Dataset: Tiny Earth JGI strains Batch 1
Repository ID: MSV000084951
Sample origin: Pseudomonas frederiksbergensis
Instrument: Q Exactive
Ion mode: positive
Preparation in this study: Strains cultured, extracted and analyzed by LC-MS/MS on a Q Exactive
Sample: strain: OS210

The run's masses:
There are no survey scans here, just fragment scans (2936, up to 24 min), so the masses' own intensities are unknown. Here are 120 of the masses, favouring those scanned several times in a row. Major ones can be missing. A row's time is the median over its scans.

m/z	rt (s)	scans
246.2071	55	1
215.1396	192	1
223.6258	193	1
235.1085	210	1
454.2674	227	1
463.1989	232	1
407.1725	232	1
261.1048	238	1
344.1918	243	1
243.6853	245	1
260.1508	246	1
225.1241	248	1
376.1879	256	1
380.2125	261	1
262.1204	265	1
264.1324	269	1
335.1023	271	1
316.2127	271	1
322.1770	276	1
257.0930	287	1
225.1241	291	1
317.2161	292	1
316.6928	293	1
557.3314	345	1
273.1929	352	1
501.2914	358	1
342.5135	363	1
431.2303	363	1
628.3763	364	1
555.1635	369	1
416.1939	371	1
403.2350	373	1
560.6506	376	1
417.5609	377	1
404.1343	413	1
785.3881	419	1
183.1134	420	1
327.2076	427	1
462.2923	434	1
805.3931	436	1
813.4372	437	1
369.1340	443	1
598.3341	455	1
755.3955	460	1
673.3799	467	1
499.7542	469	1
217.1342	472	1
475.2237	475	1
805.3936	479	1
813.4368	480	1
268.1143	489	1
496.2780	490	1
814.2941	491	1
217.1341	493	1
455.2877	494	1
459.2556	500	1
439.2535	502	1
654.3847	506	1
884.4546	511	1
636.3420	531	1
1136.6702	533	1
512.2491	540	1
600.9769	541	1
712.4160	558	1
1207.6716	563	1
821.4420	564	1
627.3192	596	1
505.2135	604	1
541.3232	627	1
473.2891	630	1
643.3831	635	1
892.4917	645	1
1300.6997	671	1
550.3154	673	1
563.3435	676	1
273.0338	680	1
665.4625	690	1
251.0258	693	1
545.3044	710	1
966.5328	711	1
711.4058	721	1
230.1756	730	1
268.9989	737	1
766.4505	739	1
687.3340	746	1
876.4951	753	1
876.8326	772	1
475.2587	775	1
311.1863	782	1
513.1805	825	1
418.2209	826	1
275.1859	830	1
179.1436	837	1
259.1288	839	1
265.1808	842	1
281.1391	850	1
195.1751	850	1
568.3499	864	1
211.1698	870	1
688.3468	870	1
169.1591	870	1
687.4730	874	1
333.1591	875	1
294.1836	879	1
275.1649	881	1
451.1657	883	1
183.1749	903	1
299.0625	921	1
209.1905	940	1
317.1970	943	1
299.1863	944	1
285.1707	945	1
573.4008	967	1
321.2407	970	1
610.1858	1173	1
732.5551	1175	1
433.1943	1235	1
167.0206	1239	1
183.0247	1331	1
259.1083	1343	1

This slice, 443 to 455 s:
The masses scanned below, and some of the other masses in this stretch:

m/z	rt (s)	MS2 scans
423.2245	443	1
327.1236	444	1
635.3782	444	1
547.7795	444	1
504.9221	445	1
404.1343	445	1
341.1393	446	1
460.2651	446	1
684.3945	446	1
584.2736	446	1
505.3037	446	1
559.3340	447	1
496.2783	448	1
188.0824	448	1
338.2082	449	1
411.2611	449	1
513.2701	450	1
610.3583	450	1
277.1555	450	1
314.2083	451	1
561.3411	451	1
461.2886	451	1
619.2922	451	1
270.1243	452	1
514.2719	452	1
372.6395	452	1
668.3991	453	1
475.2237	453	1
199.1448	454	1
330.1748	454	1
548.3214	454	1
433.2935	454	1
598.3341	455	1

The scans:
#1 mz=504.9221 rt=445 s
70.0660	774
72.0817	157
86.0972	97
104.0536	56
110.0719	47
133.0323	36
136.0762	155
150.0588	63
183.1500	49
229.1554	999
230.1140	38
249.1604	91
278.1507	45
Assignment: Small ions: 136.0762 C8H10NO+, 86.0972 C5H12N+. Often a marker: 136.0762 (tyrosine immonium); isomers are possible.

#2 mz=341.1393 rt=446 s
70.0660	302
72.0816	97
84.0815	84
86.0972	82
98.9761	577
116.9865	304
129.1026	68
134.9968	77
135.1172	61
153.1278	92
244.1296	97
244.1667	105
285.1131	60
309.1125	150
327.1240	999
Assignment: Precursor loses CH4O to 309.1125. Small ions: 153.1278 C10H17O+, 135.1172 C10H15+, 129.1026 C6H13N2O+, 86.0972 C5H12N+, 84.0815 C5H10N+.

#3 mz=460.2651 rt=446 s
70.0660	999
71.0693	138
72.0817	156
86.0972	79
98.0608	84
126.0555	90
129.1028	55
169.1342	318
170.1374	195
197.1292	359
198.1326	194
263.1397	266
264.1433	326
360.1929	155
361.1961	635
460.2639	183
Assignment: Ion C24H35N4O5+, likely [M+H]+ of C24H34N4O5; structure open. The selected precursor is its M+1 isotope peak.

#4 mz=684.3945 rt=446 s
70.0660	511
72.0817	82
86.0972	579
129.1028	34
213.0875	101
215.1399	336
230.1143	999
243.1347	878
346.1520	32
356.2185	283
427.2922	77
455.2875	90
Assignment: Ion C31H54N7O10+, likely [M+H]+ of C31H53N7O10; structure open.
Peak formulas, by exact mass:
- 70.0660 C4H8N+
- 72.0817 C4H10N+
- 86.0972 C5H12N+
- 213.0875 C9H13N2O4+
- 215.1399 C10H19N2O3+
- 230.1143 C9H16N3O4+
- 243.1347 C11H19N2O4+
- 356.2185 C17H30N3O5+

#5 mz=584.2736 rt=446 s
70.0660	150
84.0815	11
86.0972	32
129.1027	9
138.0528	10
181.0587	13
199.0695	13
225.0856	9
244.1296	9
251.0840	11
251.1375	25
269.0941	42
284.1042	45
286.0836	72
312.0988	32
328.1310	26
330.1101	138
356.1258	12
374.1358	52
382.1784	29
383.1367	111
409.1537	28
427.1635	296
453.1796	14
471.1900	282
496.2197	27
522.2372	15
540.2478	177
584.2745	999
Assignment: Ion C24H43N5NaO8S+, likely [M+Na]+ of C24H43N5O8S; structure open.
Peak formulas, by exact mass:
- 70.0660 C4H8N+
- 86.0972 C5H12N+
- 181.0587 C6H10N2NaO3+
- 199.0695 C6H12N2NaO4+
- 251.1375 C11H20N2NaO3+
- 328.1310 C12H23N3NaO4S+
- 330.1101 C11H21N3NaO5S+
- 374.1358 C10H24N5O8S+
- 383.1367 C14H24N4NaO5S+
- 409.1537 C16H26N4NaO5S+
- 427.1635 C16H28N4NaO6S+
- 453.1796 C18H30N4NaO6S+
- 471.1900 C18H32N4NaO7S+
- 522.2372 C22H37N5NaO6S+ (C2H6O2 lost)
- 540.2478 C22H39N5NaO7S+ (C2H4O lost)
- 584.2745 C24H43N5NaO8S+ precursor

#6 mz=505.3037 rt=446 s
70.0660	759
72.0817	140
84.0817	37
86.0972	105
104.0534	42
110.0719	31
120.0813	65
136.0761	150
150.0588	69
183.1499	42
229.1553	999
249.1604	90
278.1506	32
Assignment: Tentatively CCC(C)C(NC(=O)C1CCCN1C(=O)C(NC(=O)C(N)Cc1ccc(O)cc1)C(C)CC)C(=O)O or a related isomer (C26H40N4O6, [M+H]+). This scan alone may not settle the call.
Peak formulas, by exact mass:
- 70.0660 C4H8N+
- 72.0817 C4H10N+
- 86.0972 C5H12N+
- 120.0813 C8H10N+
- 136.0761 C8H10NO+
- 183.1499 C10H19N2O+
- 229.1553 C11H21N2O3+
- 249.1604 C14H21N2O2+

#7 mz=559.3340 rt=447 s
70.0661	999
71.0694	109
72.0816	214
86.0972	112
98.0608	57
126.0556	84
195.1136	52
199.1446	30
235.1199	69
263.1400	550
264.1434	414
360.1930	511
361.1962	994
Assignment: Tentatively CC(C)C(N)C(=O)NC(C(=O)N1CCCC1C(=O)N1CCCC1C(=O)NC(Cc1ccccc1)C(=O)O)C(C)C or a related isomer (C29H43N5O6, [M+H]+). The selected precursor is its M+1 isotope peak.

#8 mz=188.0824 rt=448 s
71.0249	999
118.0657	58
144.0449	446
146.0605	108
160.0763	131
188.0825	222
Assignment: Ion C10H10N3O+, likely [M+H]+ of C10H9N3O; structure open.
Ranked candidates for C10H9N3O [M+H]+:
- N-(aminomethylidene)-1H-indole-2-carboxamide, NC=NC(=O)c1cc2ccccc2[nH]1, p=0.13
- NN=CC(=O)c1c[nH]c2ccccc12 (in silico), p=0.09
- N-(methylideneamino)-1H-indole-2-carboxamide, C=NNC(=O)c1cc2ccccc2[nH]1, p=0.07
- N=C(N)C(=O)c1c[nH]c2ccccc12 (in silico), p=0.06
- something else, p=0.65
Peak formulas, by exact mass:
- 71.0249 C2H3N2O+
- 118.0657 C8H8N+ (C2H2N2O lost)
- 144.0449 C9H6NO+ (CH4N2 lost)
- 146.0605 C9H8NO+ (CH2N2 lost)
- 188.0825 C10H10N3O+ precursor

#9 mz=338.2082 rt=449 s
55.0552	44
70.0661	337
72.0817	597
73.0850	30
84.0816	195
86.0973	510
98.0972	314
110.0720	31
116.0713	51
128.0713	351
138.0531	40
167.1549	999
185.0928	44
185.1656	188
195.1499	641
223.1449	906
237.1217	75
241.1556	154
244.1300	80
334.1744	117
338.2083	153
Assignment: Ion C17H28N3O4+, likely [M+H]+ of C17H27N3O4; structure open. This scan alone may not settle the call.
Peak formulas, by exact mass:
- 55.0552 C4H7+
- 70.0661 C4H8N+
- 72.0817 C4H10N+
- 84.0816 C5H10N+
- 86.0973 C5H12N+
- 98.0972 C6H12N+
- 116.0713 C5H10NO2+
- 128.0713 C6H10NO2+
- 167.1549 C10H19N2+
- 185.0928 C8H13N2O3+
- 185.1656 C10H21N2O+
- 195.1499 C11H19N2O+
- 223.1449 C12H19N2O2+
- 241.1556 C12H21N2O3+ (C5H7NO lost)
- 244.1300 C10H18N3O4+ (C7H10 lost)
- 338.2083 C17H28N3O4+ precursor

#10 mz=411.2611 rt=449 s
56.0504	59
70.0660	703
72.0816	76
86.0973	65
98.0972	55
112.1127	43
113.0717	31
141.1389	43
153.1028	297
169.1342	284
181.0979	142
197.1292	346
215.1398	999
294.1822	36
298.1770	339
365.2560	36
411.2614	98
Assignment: Ion C20H35N4O5+, likely [M+H]+ of C20H34N4O5; structure open.
Peak formulas, by exact mass:
- 56.0504 C3H6N+
- 70.0660 C4H8N+
- 72.0816 C4H10N+
- 86.0973 C5H12N+
- 98.0972 C6H12N+
- 112.1127 C7H14N+
- 141.1389 C8H17N2+
- 153.1028 C8H13N2O+
- 169.1342 C9H17N2O+
- 181.0979 C9H13N2O2+
- 197.1292 C10H17N2O2+
- 215.1398 C10H19N2O3+
- 298.1770 C14H24N3O4+
- 411.2614 C20H35N4O5+ precursor

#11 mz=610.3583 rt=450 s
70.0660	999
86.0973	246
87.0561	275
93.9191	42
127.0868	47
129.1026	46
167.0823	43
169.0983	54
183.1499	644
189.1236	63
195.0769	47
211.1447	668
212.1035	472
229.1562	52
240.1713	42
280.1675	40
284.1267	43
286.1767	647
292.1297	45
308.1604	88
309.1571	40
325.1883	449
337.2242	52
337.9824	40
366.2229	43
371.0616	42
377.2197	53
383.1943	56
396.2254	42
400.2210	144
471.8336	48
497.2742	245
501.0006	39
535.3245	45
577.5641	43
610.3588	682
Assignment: Tentatively CCC(C)C(N)C(=O)N1CCCC1C(=O)NC(CC(N)=O)C(=O)N1CCCC1C(=O)NC(C(=O)NCC(=O)O)C(C)CC or a related isomer (C28H47N7O8, [M+H]+).
Peak formulas, by exact mass:
- 70.0660 C4H8N+
- 86.0973 C5H12N+
- 87.0561 C3H7N2O+
- 127.0868 C6H11N2O+
- 129.1026 C6H13N2O+
- 167.0823 C8H11N2O2+
- 169.0983 C8H13N2O2+
- 183.1499 C10H19N2O+
- 189.1236 C8H17N2O3+
- 195.0769 C9H11N2O3+
- 211.1447 C11H19N2O2+
- 212.1035 C9H14N3O3+
- 229.1562 C11H21N2O3+
- 240.1713 C12H22N3O2+
- 280.1675 C14H22N3O3+
- 284.1267 C13H14N7O+
- 286.1767 C13H24N3O4+
- 292.1297 C14H18N3O4+
- 309.1571 C14H21N4O4+
- 325.1883 C15H25N4O4+
- 377.2197 C19H29N4O4+
- 383.1943 C17H27N4O6+
- 396.2254 C18H30N5O5+
- 400.2210 C17H30N5O6+
- 497.2742 C22H37N6O7+
- 535.3245 C26H43N6O6+ (C2H5NO2 lost)
- 610.3588 C28H48N7O8+ precursor

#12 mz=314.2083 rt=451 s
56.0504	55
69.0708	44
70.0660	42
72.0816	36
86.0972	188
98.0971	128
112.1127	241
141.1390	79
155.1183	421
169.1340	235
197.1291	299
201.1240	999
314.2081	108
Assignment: Ion C15H28N3O4+, likely [M+H]+ of C15H27N3O4; structure open. Class: Carboxylic acids and derivatives.
Peak formulas, by exact mass:
- 56.0504 C3H6N+
- 69.0708 C5H9+
- 70.0660 C4H8N+
- 86.0972 C5H12N+
- 98.0971 C6H12N+
- 112.1127 C7H14N+
- 141.1390 C8H17N2+
- 155.1183 C8H15N2O+
- 169.1340 C9H17N2O+
- 197.1291 C10H17N2O2+
- 201.1240 C9H17N2O3+
- 314.2081 C15H28N3O4+ precursor

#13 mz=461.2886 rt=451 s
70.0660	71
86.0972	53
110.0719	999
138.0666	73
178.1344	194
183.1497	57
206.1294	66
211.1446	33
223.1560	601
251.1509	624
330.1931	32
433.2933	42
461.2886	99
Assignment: Small ions: 138.0666 C6H8N3O+, 110.0719 C5H8N3+, 86.0972 C5H12N+. Often a marker: 110.0719 (histidine immonium); isomers are possible. Formula candidates: C23H37N6O4+ 0.28.

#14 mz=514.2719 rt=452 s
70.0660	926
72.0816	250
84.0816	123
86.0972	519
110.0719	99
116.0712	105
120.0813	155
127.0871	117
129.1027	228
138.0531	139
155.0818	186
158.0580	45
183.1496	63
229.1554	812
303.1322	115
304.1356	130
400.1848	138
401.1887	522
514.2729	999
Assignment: Tentative composition C25H38N4NaO6+. The selected precursor is its M+1 isotope peak.

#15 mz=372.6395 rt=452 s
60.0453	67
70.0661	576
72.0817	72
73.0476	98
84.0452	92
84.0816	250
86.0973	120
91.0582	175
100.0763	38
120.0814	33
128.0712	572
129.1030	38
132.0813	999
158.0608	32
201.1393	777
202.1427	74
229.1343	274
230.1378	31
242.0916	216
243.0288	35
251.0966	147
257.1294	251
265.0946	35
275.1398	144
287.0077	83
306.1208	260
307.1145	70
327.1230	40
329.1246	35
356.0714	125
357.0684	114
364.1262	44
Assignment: Small ions: 132.0813 C9H10N+, 128.0712 C6H10NO2+, 86.0973 C5H12N+, 84.0452 C4H6NO+.

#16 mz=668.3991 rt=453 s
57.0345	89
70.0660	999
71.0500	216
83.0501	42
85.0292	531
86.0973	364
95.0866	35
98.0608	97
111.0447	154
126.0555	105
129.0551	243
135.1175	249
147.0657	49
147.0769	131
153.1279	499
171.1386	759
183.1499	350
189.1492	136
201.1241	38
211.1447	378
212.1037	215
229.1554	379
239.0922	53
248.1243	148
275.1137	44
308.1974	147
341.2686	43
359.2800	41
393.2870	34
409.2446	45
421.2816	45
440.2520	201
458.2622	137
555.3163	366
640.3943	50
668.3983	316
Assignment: Tentatively CCC(C)C(N)C(=O)N1CCCC1C(=O)N1CCCC1C(=O)NC(CC(C)C)C(=O)NC(C(=O)NC(CCC(N)=O)C(=O)O)C(C)O or a related isomer (C31H53N7O9, [M+H]+). This scan alone may not settle the call.
Ranked candidates for C31H53N7O9 [M+H]+:
- CCC(C)C(N)C(=O)N1CCCC1C(=O)N1CCCC1C(=O)NC(CC(C)C)C(=O)NC(C(=O)NC(CCC(N)=O)C(=O)O)C(C)O, p=0.18
- something else, p=0.82
Peak formulas, by exact mass:
- 57.0345 C3H5O+
- 70.0660 C4H8N+
- 71.0500 C4H7O+
- 83.0501 C5H7O+
- 85.0292 C4H5O2+
- 86.0973 C5H12N+
- 98.0608 C5H8NO+
- 111.0447 C6H7O2+
- 126.0555 C6H8NO2+
- 129.0551 C6H9O3+
- 135.1175 C10H15+
- 147.0657 C6H11O4+
- 147.0769 C5H11N2O3+
- 153.1279 C10H17O+
- 171.1386 C10H19O2+
- 183.1499 C10H19N2O+
- 189.1492 C10H21O3+
- 211.1447 C11H19N2O2+
- 212.1037 C9H14N3O3+
- 229.1554 C11H21N2O3+
- 239.0922 C12H15O5+
- 248.1243 C9H18N3O5+
- 275.1137 C12H19O7+
- 308.1974 C16H26N3O3+
- 359.2800 C20H39O5+
- 409.2446 C19H37O9+
- 440.2520 C20H34N5O6+
- 458.2622 C20H36N5O7+
- 555.3163 C25H43N6O8+
- 668.3983 C31H54N7O9+ precursor

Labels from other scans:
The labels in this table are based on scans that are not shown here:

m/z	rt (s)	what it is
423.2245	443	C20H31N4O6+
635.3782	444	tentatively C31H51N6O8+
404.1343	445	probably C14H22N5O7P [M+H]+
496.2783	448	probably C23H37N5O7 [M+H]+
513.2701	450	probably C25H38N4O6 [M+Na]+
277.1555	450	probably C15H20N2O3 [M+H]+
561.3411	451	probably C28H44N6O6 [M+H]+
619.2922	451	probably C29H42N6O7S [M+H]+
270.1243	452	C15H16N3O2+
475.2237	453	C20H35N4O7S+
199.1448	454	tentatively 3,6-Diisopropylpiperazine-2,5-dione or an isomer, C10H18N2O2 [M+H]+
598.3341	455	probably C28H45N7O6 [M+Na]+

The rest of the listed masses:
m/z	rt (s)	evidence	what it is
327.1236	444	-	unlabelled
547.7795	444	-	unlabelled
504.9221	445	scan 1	unlabelled
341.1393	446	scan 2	unlabelled
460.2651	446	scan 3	perhaps an isotope peak of C24H35N4O5+
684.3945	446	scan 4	probably C31H53N7O10 [M+H]+
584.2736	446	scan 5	probably C24H43N5O8S [M+Na]+
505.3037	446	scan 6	tentatively CCC(C)C(NC(=O)C1CCCN1C(=O)C(NC(=O)C(N)Cc1ccc(O)cc1)C(C)CC)C(=O)O or an isomer, C26H40N4O6 [M+H]+
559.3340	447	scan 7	perhaps an isotope peak of C29H44N5O6+
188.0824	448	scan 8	probably C10H9N3O [M+H]+
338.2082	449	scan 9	probably C17H27N3O4 [M+H]+
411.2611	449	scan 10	probably C20H34N4O5 [M+H]+
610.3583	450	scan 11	tentatively CCC(C)C(N)C(=O)N1CCCC1C(=O)NC(CC(N)=O)C(=O)N1CCCC1C(=O)NC(C(=O)NCC(=O)O)C(C)CC or an isomer, C28H47N7O8 [M+H]+
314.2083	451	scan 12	probably C15H27N3O4 [M+H]+
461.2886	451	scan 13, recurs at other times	unlabelled (perhaps background, or a peak's tail)
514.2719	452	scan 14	perhaps an isotope peak of C25H38N4NaO6+
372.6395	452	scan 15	unlabelled
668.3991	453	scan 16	tentatively CCC(C)C(N)C(=O)N1CCCC1C(=O)N1CCCC1C(=O)NC(CC(C)C)C(=O)NC(C(=O)NC(CCC(N)=O)C(=O)O)C(C)O or an isomer, C31H53N7O9 [M+H]+
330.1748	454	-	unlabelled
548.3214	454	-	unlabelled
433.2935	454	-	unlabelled